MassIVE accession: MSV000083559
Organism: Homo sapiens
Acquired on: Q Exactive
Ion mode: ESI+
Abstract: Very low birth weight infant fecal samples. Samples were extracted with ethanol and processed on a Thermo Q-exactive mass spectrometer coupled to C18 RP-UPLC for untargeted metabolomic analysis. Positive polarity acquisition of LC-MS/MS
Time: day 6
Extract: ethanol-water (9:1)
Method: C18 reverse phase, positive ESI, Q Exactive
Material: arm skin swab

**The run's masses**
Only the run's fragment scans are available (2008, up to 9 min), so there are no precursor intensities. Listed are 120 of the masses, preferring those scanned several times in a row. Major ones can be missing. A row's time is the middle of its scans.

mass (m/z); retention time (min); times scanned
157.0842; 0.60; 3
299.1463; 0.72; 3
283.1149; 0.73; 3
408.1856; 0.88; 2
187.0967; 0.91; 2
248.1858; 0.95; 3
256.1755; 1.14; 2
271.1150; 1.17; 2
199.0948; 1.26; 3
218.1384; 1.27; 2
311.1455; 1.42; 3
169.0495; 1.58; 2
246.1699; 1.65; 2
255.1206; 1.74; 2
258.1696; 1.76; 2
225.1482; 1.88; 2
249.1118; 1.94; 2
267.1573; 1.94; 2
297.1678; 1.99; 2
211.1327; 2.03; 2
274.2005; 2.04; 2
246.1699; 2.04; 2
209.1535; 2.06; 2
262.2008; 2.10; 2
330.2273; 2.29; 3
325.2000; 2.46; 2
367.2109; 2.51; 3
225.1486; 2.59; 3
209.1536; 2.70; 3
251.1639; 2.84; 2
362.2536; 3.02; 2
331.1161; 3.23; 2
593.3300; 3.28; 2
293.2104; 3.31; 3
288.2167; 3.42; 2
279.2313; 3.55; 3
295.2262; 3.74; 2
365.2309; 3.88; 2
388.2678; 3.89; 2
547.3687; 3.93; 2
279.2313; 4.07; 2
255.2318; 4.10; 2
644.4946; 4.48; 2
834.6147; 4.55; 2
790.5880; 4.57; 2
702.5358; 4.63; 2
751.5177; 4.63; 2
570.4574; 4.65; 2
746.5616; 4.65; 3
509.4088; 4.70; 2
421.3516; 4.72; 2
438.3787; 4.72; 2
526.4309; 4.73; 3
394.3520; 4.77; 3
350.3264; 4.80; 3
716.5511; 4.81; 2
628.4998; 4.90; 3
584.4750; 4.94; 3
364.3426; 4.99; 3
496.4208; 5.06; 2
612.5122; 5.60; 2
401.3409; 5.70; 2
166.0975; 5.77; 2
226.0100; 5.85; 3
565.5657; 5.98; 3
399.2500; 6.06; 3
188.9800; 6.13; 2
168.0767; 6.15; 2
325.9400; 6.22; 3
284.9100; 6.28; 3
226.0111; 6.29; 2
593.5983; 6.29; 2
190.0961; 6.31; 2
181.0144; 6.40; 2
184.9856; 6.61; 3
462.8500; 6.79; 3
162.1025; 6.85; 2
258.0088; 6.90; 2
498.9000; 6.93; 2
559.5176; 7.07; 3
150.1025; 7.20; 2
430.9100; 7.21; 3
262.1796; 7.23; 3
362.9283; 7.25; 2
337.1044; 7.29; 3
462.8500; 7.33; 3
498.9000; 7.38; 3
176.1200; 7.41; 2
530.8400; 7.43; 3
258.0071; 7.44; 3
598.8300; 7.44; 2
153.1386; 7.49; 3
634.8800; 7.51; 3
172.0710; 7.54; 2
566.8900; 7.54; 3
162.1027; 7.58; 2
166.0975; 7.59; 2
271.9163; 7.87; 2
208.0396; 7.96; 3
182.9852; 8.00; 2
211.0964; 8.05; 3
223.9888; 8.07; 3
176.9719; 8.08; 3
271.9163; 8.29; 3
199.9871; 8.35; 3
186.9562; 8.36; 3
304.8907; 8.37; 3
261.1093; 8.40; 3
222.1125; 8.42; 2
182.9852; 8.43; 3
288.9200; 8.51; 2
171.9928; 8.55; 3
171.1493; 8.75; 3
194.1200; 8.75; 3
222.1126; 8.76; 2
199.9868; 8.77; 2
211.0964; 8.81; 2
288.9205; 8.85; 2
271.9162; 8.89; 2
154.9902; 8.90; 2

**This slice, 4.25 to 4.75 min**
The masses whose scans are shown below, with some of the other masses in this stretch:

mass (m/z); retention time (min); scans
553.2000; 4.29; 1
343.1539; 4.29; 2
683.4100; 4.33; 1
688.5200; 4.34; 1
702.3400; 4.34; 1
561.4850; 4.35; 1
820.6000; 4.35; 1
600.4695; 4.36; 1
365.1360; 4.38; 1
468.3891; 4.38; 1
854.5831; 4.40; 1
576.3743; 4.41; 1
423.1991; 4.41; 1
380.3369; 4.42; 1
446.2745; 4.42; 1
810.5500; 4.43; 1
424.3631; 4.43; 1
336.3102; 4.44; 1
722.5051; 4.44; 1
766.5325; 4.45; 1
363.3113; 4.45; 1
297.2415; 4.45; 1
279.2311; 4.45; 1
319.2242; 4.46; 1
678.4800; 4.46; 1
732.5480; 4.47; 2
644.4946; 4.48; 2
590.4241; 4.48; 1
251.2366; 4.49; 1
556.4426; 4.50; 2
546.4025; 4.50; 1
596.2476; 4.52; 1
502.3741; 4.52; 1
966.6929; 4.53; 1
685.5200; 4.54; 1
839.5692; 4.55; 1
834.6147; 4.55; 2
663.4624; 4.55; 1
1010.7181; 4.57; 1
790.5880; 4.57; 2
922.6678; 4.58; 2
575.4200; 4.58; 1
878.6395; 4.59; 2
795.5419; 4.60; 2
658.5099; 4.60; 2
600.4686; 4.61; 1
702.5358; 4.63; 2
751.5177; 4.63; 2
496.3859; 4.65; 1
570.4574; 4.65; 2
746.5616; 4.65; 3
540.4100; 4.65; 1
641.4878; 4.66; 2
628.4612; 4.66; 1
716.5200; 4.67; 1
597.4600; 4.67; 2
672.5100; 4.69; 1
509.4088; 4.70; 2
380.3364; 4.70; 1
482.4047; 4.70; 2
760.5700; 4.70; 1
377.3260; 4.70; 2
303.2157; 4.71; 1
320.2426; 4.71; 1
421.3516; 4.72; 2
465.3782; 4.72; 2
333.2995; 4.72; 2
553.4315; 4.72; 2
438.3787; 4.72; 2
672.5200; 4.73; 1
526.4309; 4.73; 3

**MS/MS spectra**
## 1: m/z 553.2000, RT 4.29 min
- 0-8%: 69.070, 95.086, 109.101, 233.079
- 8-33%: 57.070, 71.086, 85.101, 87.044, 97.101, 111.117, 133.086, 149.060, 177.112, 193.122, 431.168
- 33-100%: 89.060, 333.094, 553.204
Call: Best ion formula, uncertain: C28H34NaO10+. This scan alone may not settle the call. (p = 0.55)

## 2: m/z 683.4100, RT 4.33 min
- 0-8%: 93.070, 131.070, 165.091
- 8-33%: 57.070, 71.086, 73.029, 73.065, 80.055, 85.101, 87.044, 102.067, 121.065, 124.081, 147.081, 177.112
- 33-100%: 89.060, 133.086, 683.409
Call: Small ions: 89.060 C4H9O2+, 87.044 C4H7O2+, 73.029 C3H5O2+, 71.086 C5H11+, 57.070 C4H9+. No confident formula. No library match.

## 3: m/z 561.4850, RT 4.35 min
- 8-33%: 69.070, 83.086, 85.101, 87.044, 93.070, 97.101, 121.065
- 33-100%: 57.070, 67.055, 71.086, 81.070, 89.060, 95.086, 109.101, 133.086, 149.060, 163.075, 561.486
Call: Best ion formula, uncertain: C36H65O4+. This scan alone may not settle the call. (p = 0.90).
Ranked candidates for C36H66O5 [M+H-H2O]+: CCCCCCC(O)CC=CCCCCCCCC(=O)OC(=O)CCCCCCCC=CCC(O)CCCCCC 0.03; CCCCCC=CCC(CCCCCCCCC(=O)O)OC(CC=CCCCCC)CCCCCCCCC(=O)O 0.03; CCCCCCC(CC=CCCCCCCCC(=O)O)OC(CC=CCCCCCCCC(=O)O)CCCCCC 0.03; CCCCCCC(O)CC=CCCCCCCCC(=O)OC(CC=CCCCCCCCC(=O)O)CCCCCC 0.03; something else 0.88

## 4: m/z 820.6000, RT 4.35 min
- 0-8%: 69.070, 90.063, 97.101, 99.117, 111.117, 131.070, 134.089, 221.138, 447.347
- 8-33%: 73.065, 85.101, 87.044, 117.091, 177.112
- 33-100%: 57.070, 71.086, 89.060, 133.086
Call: Ion C40H86NO15+, likely [M+NH4]+ of C40H82O15; structure open. (p = 0.88).
Ranked candidates for C40H82O15 [M+NH4]+: CCCCCCCCCCCCOCCOCCOCCOCCOCCOCCOCCOCCOCCOCCOCCOCCOCCOCCO 0.42; something else 0.58

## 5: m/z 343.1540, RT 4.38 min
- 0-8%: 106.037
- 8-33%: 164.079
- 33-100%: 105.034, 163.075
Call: Assigned ions: 163.075 C10H11O2+, 105.034 C7H5O+. [M+H]+ of C20H22O5; best candidate, uncertain: Di(propylene glycol) dibenzoate, CC(COCC(C)OC(=O)c1ccccc1)OC(=O)c1ccccc1. (p = 0.61).
Ranked candidates for C20H22O5 [M+H]+: Di(propylene glycol) dibenzoate, CC(COCC(C)OC(=O)c1ccccc1)OC(=O)c1ccccc1 0.61; 2-(2-benzoyloxypropoxy)propyl benzoate, CC(COC(=O)c1ccccc1)OCC(C)OC(=O)c1ccccc1 0.11; 3-(3-benzoyloxypropoxy)propyl benzoate, O=C(OCCCOCCCOC(=O)c1ccccc1)c1ccccc1 0.10; 2-(1-benzoyloxypropan-2-yloxy)propyl benzoate, CC(COC(=O)c1ccccc1)OC(C)COC(=O)c1ccccc1 0.09; something else 0.09

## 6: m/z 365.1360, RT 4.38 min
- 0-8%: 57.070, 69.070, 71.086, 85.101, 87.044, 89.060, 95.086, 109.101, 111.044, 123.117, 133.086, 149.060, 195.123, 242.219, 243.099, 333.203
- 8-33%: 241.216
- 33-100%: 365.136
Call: Ion C20H22NaO5+, likely [M+Na]+ of C20H22O5; structure open. This scan alone may not settle the call. (p = 0.88)

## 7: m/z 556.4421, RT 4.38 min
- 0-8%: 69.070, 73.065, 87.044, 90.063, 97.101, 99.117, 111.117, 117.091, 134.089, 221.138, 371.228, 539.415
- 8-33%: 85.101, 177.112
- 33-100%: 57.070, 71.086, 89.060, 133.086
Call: Assigned ions: 133.086 C6H13O3+, 89.060 C4H9O2+, 71.086 C5H11+, 57.070 C4H9+. Likely Octaethylene glycol monododecyl ether, CCCCCCCCCCCCOCCOCCOCCOCCOCCOCCOCCOCCO or a close isomer (C28H58O9, [M+NH4]+). (p = 0.74)

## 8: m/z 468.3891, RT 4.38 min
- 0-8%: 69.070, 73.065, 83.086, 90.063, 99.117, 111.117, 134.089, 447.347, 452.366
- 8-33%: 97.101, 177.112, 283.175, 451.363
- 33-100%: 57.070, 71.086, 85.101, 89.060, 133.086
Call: Losses from the precursor: NH3 to 451.363. Tentatively Hexaethylene glycol monododecyl ether, CCCCCCCCCCCCOCCOCCOCCOCCOCCOCCO or a related isomer (C24H50O7, [M+NH4]+). (p = 0.57) Likely class: Organooxygen compounds.

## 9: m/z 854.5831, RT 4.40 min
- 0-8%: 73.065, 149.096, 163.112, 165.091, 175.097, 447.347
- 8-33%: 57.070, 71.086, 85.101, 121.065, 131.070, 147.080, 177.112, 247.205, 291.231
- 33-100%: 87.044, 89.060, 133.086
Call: Tentatively CCCCCCCCCc1ccc(OCCOCCOCCOCCOCCOCCOCCOCCOCCOCCOCCOCCOCCOCCO)cc1 or a related isomer (C43H80O15, [M+NH4]+). (p = 0.52). Likely class: Phenol ethers.
Ranked candidates for C43H80O15 [M+NH4]+: CCCCCCCCCc1ccc(OCCOCCOCCOCCOCCOCCOCCOCCOCCOCCOCCOCCOCCOCCO)cc1 0.33; CCC(C)CCC(CC)c1ccc(OCCOCCOCCOCCOCCOCCOCCOCCOCCOCCOCCOCCOCCOCCO)cc1 0.06; CCCCCCC(C)(C)c1ccc(OCCOCCOCCOCCOCCOCCOCCOCCOCCOCCOCCOCCOCCOCCO)cc1 0.04; something else 0.57

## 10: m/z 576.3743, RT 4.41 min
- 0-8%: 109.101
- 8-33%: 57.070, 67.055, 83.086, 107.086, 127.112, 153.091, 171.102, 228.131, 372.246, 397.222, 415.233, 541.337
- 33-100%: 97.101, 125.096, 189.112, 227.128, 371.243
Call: Losses from the precursor: H2O + NH3 to 541.337. Best ion formula, uncertain: C29H54NO10+.

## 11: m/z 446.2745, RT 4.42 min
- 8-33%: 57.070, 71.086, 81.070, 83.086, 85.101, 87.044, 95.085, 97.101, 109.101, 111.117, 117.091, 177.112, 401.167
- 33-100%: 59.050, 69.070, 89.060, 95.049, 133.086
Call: Fragment formulas: 133.086 C6H13O3+, 89.060 C4H9O2+, 69.070 C5H9+, 59.050 C3H7O+. Best ion formula, uncertain: C22H40NO8+. (p = 0.68)

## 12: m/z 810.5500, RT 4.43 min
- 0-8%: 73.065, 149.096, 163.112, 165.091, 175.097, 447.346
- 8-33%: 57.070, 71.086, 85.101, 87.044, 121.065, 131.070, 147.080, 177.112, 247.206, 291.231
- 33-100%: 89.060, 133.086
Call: Tentatively CCCCCCCCCc1ccc(OCCOCCOCCOCCOCCOCCOCCOCCOCCOCCOCCOCCOCCO)cc1 or a related isomer (C41H76O14, [M+NH4]+). (p = 0.52).
Ranked candidates for C41H76O14 [M+NH4]+: CCCCCCCCCc1ccc(OCCOCCOCCOCCOCCOCCOCCOCCOCCOCCOCCOCCOCCO)cc1 0.23; CCCCCCC(C)(C)c1ccc(OCCOCCOCCOCCOCCOCCOCCOCCOCCOCCOCCOCCOCCO)cc1 0.05; CCC(C)CCC(CC)c1ccc(OCCOCCOCCOCCOCCOCCOCCOCCOCCOCCOCCOCCOCCO)cc1 0.05; CCCCCC(C)(CC)c1ccc(OCCOCCOCCOCCOCCOCCOCCOCCOCCOCCOCCOCCOCCO)cc1 0.03; something else 0.64

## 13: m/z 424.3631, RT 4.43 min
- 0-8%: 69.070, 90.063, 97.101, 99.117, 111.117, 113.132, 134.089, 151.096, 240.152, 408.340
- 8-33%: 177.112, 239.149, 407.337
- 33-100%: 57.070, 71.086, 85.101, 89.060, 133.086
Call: Losses from the precursor: NH3 to 407.337. Tentatively Laureth-5, CCCCCCCCCCCCOCCOCCOCCOCCOCCO or a related isomer (C22H46O6, [M+NH4]+). (p = 0.69)

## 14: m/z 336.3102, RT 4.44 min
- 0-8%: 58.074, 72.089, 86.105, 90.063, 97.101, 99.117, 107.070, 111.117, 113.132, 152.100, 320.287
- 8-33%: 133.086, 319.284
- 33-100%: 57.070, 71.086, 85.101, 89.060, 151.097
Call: Losses from the precursor: NH3 to 319.284. Fragment formulas: 151.097 C6H15O4+, 57.070 C4H9+. Likely Triethylene Glycol Monododecyl Ether, CCCCCCCCCCCCOCCOCCOCCO or a close isomer (C18H38O4, [M+NH4]+). (p = 0.79)

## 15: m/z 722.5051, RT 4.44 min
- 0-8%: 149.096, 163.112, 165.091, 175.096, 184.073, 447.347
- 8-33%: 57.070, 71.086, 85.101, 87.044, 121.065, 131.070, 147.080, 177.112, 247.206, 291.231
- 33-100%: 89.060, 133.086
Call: Tentatively CCCCCCCCCc1ccc(OCCOCCOCCOCCOCCOCCOCCOCCOCCOCCOCCO)cc1 or a related isomer (C37H68O12, [M+NH4]+). (p = 0.53).
Ranked candidates for C37H68O12 [M+NH4]+: CCCCCCCCCc1ccc(OCCOCCOCCOCCOCCOCCOCCOCCOCCOCCOCCO)cc1 0.37; CCCCCCC(C)(C)c1ccc(OCCOCCOCCOCCOCCOCCOCCOCCOCCOCCOCCO)cc1 0.11; CCC(C)CCC(CC)c1ccc(OCCOCCOCCOCCOCCOCCOCCOCCOCCOCCOCCO)cc1 0.06; something else 0.46

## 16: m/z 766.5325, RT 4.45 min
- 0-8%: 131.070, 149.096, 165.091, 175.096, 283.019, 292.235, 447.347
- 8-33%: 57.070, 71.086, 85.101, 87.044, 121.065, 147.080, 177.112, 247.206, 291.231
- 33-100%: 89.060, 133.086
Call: Fragments: 133.086 C6H13O3+, 89.060 C4H9O2+. Tentatively CCCCCCCCCc1ccc(OCCOCCOCCOCCOCCOCCOCCOCCOCCOCCOCCOCCO)cc1 or a related isomer (C39H72O13, [M+NH4]+). (p = 0.53). Likely class: Phenol ethers.
Ranked candidates for C39H72O13 [M+NH4]+: CCCCCCCCCc1ccc(OCCOCCOCCOCCOCCOCCOCCOCCOCCOCCOCCOCCO)cc1 0.34; CCCCCCC(C)(C)c1ccc(OCCOCCOCCOCCOCCOCCOCCOCCOCCOCCOCCOCCO)cc1 0.10; CCC(C)CCC(CC)c1ccc(OCCOCCOCCOCCOCCOCCOCCOCCOCCOCCOCCOCCO)cc1 0.06; CCCCC(CCCC)c1ccc(OCCOCCOCCOCCOCCOCCOCCOCCOCCOCCOCCOCCO)cc1 0.03; something else 0.47

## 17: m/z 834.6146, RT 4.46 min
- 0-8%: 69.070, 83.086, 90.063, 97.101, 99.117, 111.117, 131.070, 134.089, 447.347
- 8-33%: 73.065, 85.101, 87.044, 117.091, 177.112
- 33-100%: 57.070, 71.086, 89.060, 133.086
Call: Ion C41H88NO15+, likely [M+NH4]+ of C41H84O15; structure open. (p = 0.83).
Ranked candidates for C41H84O15 [M+NH4]+: CCCCCCCCCCCCCOCCOCCOCCOCCOCCOCCOCCOCCOCCOCCOCCOCCOCCOCCO 0.28; CC(C)CCCCCCCCCCOCCOCCOCCOCCOCCOCCOCCOCCOCCOCCOCCOCCOCCOCCO 0.06; something else 0.66

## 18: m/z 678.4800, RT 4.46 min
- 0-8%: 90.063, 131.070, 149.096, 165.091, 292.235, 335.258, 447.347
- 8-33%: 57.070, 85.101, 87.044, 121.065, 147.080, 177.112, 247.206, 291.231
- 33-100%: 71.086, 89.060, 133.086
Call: Tentatively CCCCCCCCCc1ccc(OCCOCCOCCOCCOCCOCCOCCOCCOCCOCCO)cc1 or a related isomer (C35H64O11, [M+NH4]+). (p = 0.52).
Ranked candidates for C35H64O11 [M+NH4]+: CCCCCCCCCc1ccc(OCCOCCOCCOCCOCCOCCOCCOCCOCCOCCO)cc1 0.18; CCCCCCC(C)(C)c1ccc(OCCOCCOCCOCCOCCOCCOCCOCCOCCOCCO)cc1 0.14; CC(C)CC(C)CC(C)c1ccc(OCCOCCOCCOCCOCCOCCOCCOCCOCCOCCO)cc1 0.06; something else 0.62

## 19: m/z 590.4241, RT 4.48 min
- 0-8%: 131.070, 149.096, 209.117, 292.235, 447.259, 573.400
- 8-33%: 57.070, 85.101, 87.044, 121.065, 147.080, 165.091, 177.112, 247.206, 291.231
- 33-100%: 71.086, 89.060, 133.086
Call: Assigned ions: 291.231 C19H31O2+, 121.065 C8H9O+, 71.086 C5H11+. Tentatively CCCCCCCCCc1ccc(OCCOCCOCCOCCOCCOCCOCCOCCO)cc1 or a related isomer (C31H56O9, [M+NH4]+). (p = 0.53).
Ranked candidates for C31H56O9 [M+NH4]+: CCCCCCCCCc1ccc(OCCOCCOCCOCCOCCOCCOCCOCCO)cc1 0.42; CCCCCCC(C)(C)c1ccc(OCCOCCOCCOCCOCCOCCOCCOCCO)cc1 0.07; CCC(C)CCC(CC)c1ccc(OCCOCCOCCOCCOCCOCCOCCOCCO)cc1 0.03; something else 0.48

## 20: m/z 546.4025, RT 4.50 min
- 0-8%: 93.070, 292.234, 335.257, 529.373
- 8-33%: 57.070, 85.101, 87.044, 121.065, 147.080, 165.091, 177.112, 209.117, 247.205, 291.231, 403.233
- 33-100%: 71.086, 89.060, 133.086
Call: [M+NH4]+ of C29H52O8; best candidate, uncertain: CCCCCCCCCc1ccc(OCCOCCOCCOCCOCCOCCOCCO)cc1. (p = 0.54).
Ranked candidates for C29H52O8 [M+NH4]+: CCCCCCCCCc1ccc(OCCOCCOCCOCCOCCOCCOCCO)cc1 0.54; CCCCCCC(C)(C)c1ccc(OCCOCCOCCOCCOCCOCCOCCO)cc1 0.09; CCC(C)CCC(CC)c1ccc(OCCOCCOCCOCCOCCOCCOCCO)cc1 0.04; something else 0.33

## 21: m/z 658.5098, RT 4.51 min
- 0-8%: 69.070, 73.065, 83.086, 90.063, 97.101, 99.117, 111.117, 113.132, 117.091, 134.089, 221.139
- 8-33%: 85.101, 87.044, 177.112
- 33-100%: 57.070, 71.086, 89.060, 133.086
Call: Fragments: 133.086 C6H13O3+, 89.060 C4H9O2+, 57.070 C4H9+. Tentatively C13-Alcohol-10-ethoxylate, CCCCCCCCCCCCCOCCOCCOCCOCCOCCOCCOCCOCCOCCOCCO or a related isomer (C33H68O11, [M+NH4]+). (p = 0.53).
Ranked candidates for C33H68O11 [M+NH4]+: C13-Alcohol-10-ethoxylate, CCCCCCCCCCCCCOCCOCCOCCOCCOCCOCCOCCOCCOCCOCCO 0.38; CC(C)CCCCCCCCCCOCCOCCOCCOCCOCCOCCOCCOCCOCCOCCO 0.04; something else 0.58

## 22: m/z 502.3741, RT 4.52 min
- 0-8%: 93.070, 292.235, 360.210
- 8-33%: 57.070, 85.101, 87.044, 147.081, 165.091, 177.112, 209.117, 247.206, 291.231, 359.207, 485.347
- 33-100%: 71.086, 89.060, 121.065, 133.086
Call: Losses from the precursor: NH3 to 485.347. Ion C27H52NO7+, likely [M+NH4]+ of C27H48O7; structure open. (p = 0.97).
Ranked candidates for C27H48O7 [M+NH4]+: CCCCCCC(C)(C)c1ccc(OCCOCCOCCOCCOCCOCCO)cc1 0.21; CCCCCCCCCc1ccc(OCCOCCOCCOCCOCCOCCO)cc1 0.14; something else 0.65

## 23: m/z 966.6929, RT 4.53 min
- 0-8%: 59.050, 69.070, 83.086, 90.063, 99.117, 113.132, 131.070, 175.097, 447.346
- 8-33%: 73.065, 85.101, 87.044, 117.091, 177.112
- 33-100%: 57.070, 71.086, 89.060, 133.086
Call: Tentatively CCCCCCCCCCCCCOCCOCCOCCOCCOCCOCCOCCOCCOCCOCCOCCOCCOCCOCCOCCOCCOCCO or a related isomer (C47H96O18, [M+NH4]+). (p = 0.51).
Ranked candidates for C47H96O18 [M+NH4]+: CCCCCCCCCCCCCOCCOCCOCCOCCOCCOCCOCCOCCOCCOCCOCCOCCOCCOCCOCCOCCOCCO 0.28; CC(C)CCCCCCCCCCOCCOCCOCCOCCOCCOCCOCCOCCOCCOCCOCCOCCOCCOCCOCCOCCOCCO 0.15; something else 0.57

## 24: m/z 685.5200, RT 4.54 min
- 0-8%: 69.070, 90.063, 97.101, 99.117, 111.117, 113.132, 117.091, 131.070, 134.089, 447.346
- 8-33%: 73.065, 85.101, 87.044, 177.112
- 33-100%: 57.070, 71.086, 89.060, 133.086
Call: Best ion formula, uncertain: C34H73N2O11+. This ion alone may not settle the call. (p = 0.76)

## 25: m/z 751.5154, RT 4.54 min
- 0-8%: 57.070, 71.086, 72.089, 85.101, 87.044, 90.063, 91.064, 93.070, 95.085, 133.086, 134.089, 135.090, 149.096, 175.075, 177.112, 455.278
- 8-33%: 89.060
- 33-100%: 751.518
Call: Small ions: 89.060 C4H9O2+, 87.044 C4H7O2+, 85.101 C6H13+, 71.086 C5H11+, 57.070 C4H9+. No confident formula. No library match.

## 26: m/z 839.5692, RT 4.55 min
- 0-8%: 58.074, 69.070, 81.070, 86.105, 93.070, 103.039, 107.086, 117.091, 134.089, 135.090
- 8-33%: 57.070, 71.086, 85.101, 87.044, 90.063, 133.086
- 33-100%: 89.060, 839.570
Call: Appears at about the same time as scan 17, and together they fit one molecule, C41H84O15, as [M+NH4]+ there and [M+Na]+ here. That would make the ion C41H84NaO15+.

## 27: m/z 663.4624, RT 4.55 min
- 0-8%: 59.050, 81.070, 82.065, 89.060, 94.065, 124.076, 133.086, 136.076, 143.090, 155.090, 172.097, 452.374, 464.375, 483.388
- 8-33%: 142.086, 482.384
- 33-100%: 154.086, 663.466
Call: Comes out with scan 21, and the two masses fit one molecule, C33H68O11, as [M+NH4]+ there and [M+Na]+ here. So this ion is probably C33H68NaO11+.

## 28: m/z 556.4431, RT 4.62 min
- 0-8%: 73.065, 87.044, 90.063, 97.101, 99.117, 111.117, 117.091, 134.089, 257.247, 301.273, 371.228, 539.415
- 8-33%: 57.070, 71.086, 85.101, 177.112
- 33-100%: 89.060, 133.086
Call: Likely Octaethylene glycol monododecyl ether, CCCCCCCCCCCCOCCOCCOCCOCCOCCOCCOCCOCCO or a close isomer (C28H58O9, [M+NH4]+). (p = 0.74)

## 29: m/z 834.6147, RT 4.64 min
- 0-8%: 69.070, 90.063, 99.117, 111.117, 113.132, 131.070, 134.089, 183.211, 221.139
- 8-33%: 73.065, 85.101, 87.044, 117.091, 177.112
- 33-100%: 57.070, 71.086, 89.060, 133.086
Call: Ion C41H88NO15+, likely [M+NH4]+ of C41H84O15; structure open. (p = 0.83).
Ranked candidates for C41H84O15 [M+NH4]+: CCCCCCCCCCCCCOCCOCCOCCOCCOCCOCCOCCOCCOCCOCCOCCOCCOCCOCCO 0.28; CC(C)CCCCCCCCCCOCCOCCOCCOCCOCCOCCOCCOCCOCCOCCOCCOCCOCCOCCO 0.06; something else 0.66

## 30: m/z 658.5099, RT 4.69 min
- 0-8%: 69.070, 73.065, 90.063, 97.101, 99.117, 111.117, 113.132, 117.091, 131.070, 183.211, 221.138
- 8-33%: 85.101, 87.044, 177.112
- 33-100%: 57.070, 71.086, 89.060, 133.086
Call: Tentatively C13-Alcohol-10-ethoxylate, CCCCCCCCCCCCCOCCOCCOCCOCCOCCOCCOCCOCCOCCOCCO or a related isomer (C33H68O11, [M+NH4]+). (p = 0.53).
Ranked candidates for C33H68O11 [M+NH4]+: C13-Alcohol-10-ethoxylate, CCCCCCCCCCCCCOCCOCCOCCOCCOCCOCCOCCOCCOCCOCCO 0.38; CC(C)CCCCCCCCCCOCCOCCOCCOCCOCCOCCOCCOCCOCCOCCO 0.04; something else 0.58

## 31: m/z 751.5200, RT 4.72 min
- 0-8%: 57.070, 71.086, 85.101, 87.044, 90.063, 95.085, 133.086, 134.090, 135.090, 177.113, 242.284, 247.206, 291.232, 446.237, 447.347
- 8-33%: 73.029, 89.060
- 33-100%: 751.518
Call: Ion C37H76NaO13+, likely [M+Na]+ of C37H76O13; structure open. This ion alone may not settle the call. (p = 0.73)

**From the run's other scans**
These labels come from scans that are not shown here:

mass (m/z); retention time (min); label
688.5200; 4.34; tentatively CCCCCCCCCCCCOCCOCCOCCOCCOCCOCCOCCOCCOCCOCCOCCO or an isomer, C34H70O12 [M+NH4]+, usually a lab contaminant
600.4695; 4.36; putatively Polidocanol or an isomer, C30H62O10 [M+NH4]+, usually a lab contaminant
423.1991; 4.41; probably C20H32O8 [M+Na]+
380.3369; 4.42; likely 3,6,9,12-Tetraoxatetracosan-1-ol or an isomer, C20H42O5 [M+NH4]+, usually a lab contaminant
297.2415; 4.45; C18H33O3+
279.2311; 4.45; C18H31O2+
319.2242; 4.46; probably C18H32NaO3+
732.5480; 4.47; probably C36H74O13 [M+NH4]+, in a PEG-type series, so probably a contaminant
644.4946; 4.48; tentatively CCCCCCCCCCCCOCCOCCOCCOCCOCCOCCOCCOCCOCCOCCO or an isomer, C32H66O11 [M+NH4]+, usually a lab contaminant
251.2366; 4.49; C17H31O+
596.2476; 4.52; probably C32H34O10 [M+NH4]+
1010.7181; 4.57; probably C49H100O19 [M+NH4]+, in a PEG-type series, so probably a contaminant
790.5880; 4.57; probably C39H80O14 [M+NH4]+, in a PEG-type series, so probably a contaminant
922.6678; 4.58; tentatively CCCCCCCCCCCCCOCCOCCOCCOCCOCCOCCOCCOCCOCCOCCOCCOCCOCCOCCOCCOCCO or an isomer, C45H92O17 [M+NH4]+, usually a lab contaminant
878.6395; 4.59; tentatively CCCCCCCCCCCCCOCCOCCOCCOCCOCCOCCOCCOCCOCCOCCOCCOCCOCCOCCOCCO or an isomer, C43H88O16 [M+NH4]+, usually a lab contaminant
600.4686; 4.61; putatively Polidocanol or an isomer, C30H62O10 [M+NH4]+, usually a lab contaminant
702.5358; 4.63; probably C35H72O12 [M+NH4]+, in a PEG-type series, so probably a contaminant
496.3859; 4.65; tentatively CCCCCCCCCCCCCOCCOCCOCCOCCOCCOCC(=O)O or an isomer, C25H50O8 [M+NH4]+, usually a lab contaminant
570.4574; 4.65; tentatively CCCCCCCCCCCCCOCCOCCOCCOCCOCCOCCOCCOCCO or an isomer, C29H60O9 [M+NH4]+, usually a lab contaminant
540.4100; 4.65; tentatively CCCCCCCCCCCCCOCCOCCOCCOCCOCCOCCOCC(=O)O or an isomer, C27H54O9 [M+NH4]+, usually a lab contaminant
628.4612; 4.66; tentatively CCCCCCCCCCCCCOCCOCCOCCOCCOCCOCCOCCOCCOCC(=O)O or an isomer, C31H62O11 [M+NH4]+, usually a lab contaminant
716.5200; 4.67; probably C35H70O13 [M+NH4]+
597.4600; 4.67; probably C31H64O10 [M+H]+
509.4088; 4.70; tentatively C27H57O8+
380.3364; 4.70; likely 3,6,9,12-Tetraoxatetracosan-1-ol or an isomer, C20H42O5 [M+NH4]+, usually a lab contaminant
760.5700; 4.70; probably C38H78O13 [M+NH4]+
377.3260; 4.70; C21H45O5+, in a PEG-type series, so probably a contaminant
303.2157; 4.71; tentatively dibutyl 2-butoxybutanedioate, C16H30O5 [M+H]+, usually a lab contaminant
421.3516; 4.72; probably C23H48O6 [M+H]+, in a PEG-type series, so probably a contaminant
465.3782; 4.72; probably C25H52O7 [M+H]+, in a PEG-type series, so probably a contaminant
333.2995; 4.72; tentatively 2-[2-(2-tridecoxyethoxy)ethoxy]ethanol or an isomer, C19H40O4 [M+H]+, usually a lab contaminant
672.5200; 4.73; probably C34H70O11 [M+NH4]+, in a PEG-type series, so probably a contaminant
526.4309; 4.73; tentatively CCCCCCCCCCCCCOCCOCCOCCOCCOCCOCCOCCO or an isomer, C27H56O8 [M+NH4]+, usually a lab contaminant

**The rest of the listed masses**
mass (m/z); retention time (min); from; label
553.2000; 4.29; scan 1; tentatively C28H34NaO10+
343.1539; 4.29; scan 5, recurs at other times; tentatively Di(propylene glycol) dibenzoate, C20H22O5 [M+H]+, usually a lab contaminant (perhaps background, or a peak's tail)
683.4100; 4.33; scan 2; unlabelled
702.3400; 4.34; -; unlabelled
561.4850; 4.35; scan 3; tentatively C36H65O4+
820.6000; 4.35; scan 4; probably C40H82O15 [M+NH4]+, in a PEG-type series, so probably a contaminant
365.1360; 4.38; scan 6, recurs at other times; probably C20H22O5 [M+Na]+ (perhaps background, or a peak's tail)
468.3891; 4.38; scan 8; tentatively Hexaethylene glycol monododecyl ether or an isomer, C24H50O7 [M+NH4]+, usually a lab contaminant
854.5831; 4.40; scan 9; tentatively CCCCCCCCCc1ccc(OCCOCCOCCOCCOCCOCCOCCOCCOCCOCCOCCOCCOCCOCCO)cc1 or an isomer, C43H80O15 [M+NH4]+, usually a lab contaminant
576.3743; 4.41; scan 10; tentatively C29H54NO10+
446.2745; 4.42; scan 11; tentatively C22H40NO8+
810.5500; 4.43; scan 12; tentatively CCCCCCCCCc1ccc(OCCOCCOCCOCCOCCOCCOCCOCCOCCOCCOCCOCCOCCO)cc1 or an isomer, C41H76O14 [M+NH4]+, usually a lab contaminant
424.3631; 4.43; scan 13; tentatively Laureth-5 or an isomer, C22H46O6 [M+NH4]+, usually a lab contaminant
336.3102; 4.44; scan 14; likely Triethylene Glycol Monododecyl Ether or an isomer, C18H38O4 [M+NH4]+, usually a lab contaminant
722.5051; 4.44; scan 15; tentatively CCCCCCCCCc1ccc(OCCOCCOCCOCCOCCOCCOCCOCCOCCOCCOCCO)cc1 or an isomer, C37H68O12 [M+NH4]+, usually a lab contaminant
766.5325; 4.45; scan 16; tentatively CCCCCCCCCc1ccc(OCCOCCOCCOCCOCCOCCOCCOCCOCCOCCOCCOCCO)cc1 or an isomer, C39H72O13 [M+NH4]+, usually a lab contaminant
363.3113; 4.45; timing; probably [M+H]+ of the molecule that gives 380.3369 (likely 3,6,9,12-Tetraoxatetracosan-1-ol or an isomer), usually a lab contaminant
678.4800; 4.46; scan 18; tentatively CCCCCCCCCc1ccc(OCCOCCOCCOCCOCCOCCOCCOCCOCCOCCO)cc1 or an isomer, C35H64O11 [M+NH4]+, usually a lab contaminant
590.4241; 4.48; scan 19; tentatively CCCCCCCCCc1ccc(OCCOCCOCCOCCOCCOCCOCCOCCO)cc1 or an isomer, C31H56O9 [M+NH4]+, usually a lab contaminant
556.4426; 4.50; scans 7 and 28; likely Octaethylene glycol monododecyl ether or an isomer, C28H58O9 [M+NH4]+, usually a lab contaminant
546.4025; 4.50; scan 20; tentatively CCCCCCCCCc1ccc(OCCOCCOCCOCCOCCOCCOCCO)cc1, C29H52O8 [M+NH4]+, usually a lab contaminant
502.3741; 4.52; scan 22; probably C27H48O7 [M+NH4]+
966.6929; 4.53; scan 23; tentatively CCCCCCCCCCCCCOCCOCCOCCOCCOCCOCCOCCOCCOCCOCCOCCOCCOCCOCCOCCOCCOCCO or an isomer, C47H96O18 [M+NH4]+, usually a lab contaminant
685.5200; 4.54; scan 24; tentatively C34H73N2O11+
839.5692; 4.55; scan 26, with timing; probably [M+Na]+ of the molecule that gives 834.6147 (C41H84O15), in a PEG-type series, so probably a contaminant
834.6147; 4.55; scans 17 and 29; probably C41H84O15 [M+NH4]+, in a PEG-type series, so probably a contaminant
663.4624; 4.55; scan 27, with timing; probably [M+Na]+ of the molecule that gives 658.5099 (tentatively C13-Alcohol-10-ethoxylate or an isomer), usually a lab contaminant
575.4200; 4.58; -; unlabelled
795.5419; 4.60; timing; probably [M+Na]+ of the molecule that gives 790.5880 (C39H80O14), in a PEG-type series, so probably a contaminant
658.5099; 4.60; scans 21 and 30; tentatively C13-Alcohol-10-ethoxylate or an isomer, C33H68O11 [M+NH4]+, usually a lab contaminant
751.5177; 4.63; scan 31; probably C37H76O13 [M+Na]+
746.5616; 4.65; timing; probably [M+NH4]+ of the molecule that gives 751.5177 (C37H76O13)
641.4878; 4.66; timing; probably [M+H]+ of the molecule that gives 658.5099 (tentatively C13-Alcohol-10-ethoxylate or an isomer), usually a lab contaminant
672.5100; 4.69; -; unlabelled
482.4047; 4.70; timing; probably [M+NH4]+ of the molecule that gives 465.3782 (C25H52O7), in a PEG-type series, so probably a contaminant
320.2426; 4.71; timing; probably [M+NH4]+ of the molecule that gives 303.2157 (tentatively dibutyl 2-butoxybutanedioate), usually a lab contaminant
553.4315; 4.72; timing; probably [M+H]+ of the molecule that gives 570.4574 (tentatively CCCCCCCCCCCCCOCCOCCOCCOCCOCCOCCOCCOCCO or an isomer), usually a lab contaminant
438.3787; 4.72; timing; probably [M+NH4]+ of the molecule that gives 421.3516 (C23H48O6), in a PEG-type series, so probably a contaminant

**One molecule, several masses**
- At 4.42 min, 2 masses probably come from one molecule, likely 3,6,9,12-Tetraoxatetracosan-1-ol or an isomer (C20H42O5), usually a lab contaminant: 380.3369 [M+NH4]+ and 363.3113 [M+H]+.
- At 4.55 min, 2 masses probably come from one molecule, C41H84O15, in a PEG-type series, so probably a contaminant: 834.6147 [M+NH4]+ and 839.5692 [M+Na]+.
- At 4.57 min, 2 masses probably come from one molecule, C39H80O14, in a PEG-type series, so probably a contaminant: 790.5880 [M+NH4]+ and 795.5419 [M+Na]+.
- At 4.60 min, 3 masses probably come from one molecule, tentatively C13-Alcohol-10-ethoxylate or an isomer (C33H68O11), usually a lab contaminant: 658.5099 [M+NH4]+, 641.4878 [M+H]+ and 663.4624 [M+Na]+.
- At 4.63 min, 2 masses probably come from one molecule, C37H76O13: 751.5177 [M+Na]+ and 746.5616 [M+NH4]+.
- At 4.65 min, 2 masses probably come from one molecule, tentatively CCCCCCCCCCCCCOCCOCCOCCOCCOCCOCCOCCOCCO or an isomer (C29H60O9), usually a lab contaminant: 570.4574 [M+NH4]+ and 553.4315 [M+H]+.
- At 4.71 min, 2 masses probably come from one molecule, tentatively dibutyl 2-butoxybutanedioate (C16H30O5), usually a lab contaminant: 303.2157 [M+H]+ and 320.2426 [M+NH4]+.
- At 4.72 min, 2 masses probably come from one molecule, C23H48O6, in a PEG-type series, so probably a contaminant: 421.3516 [M+H]+ and 438.3787 [M+NH4]+.
- At 4.72 min, 2 masses probably come from one molecule, C25H52O7, in a PEG-type series, so probably a contaminant: 465.3782 [M+H]+ and 482.4047 [M+NH4]+.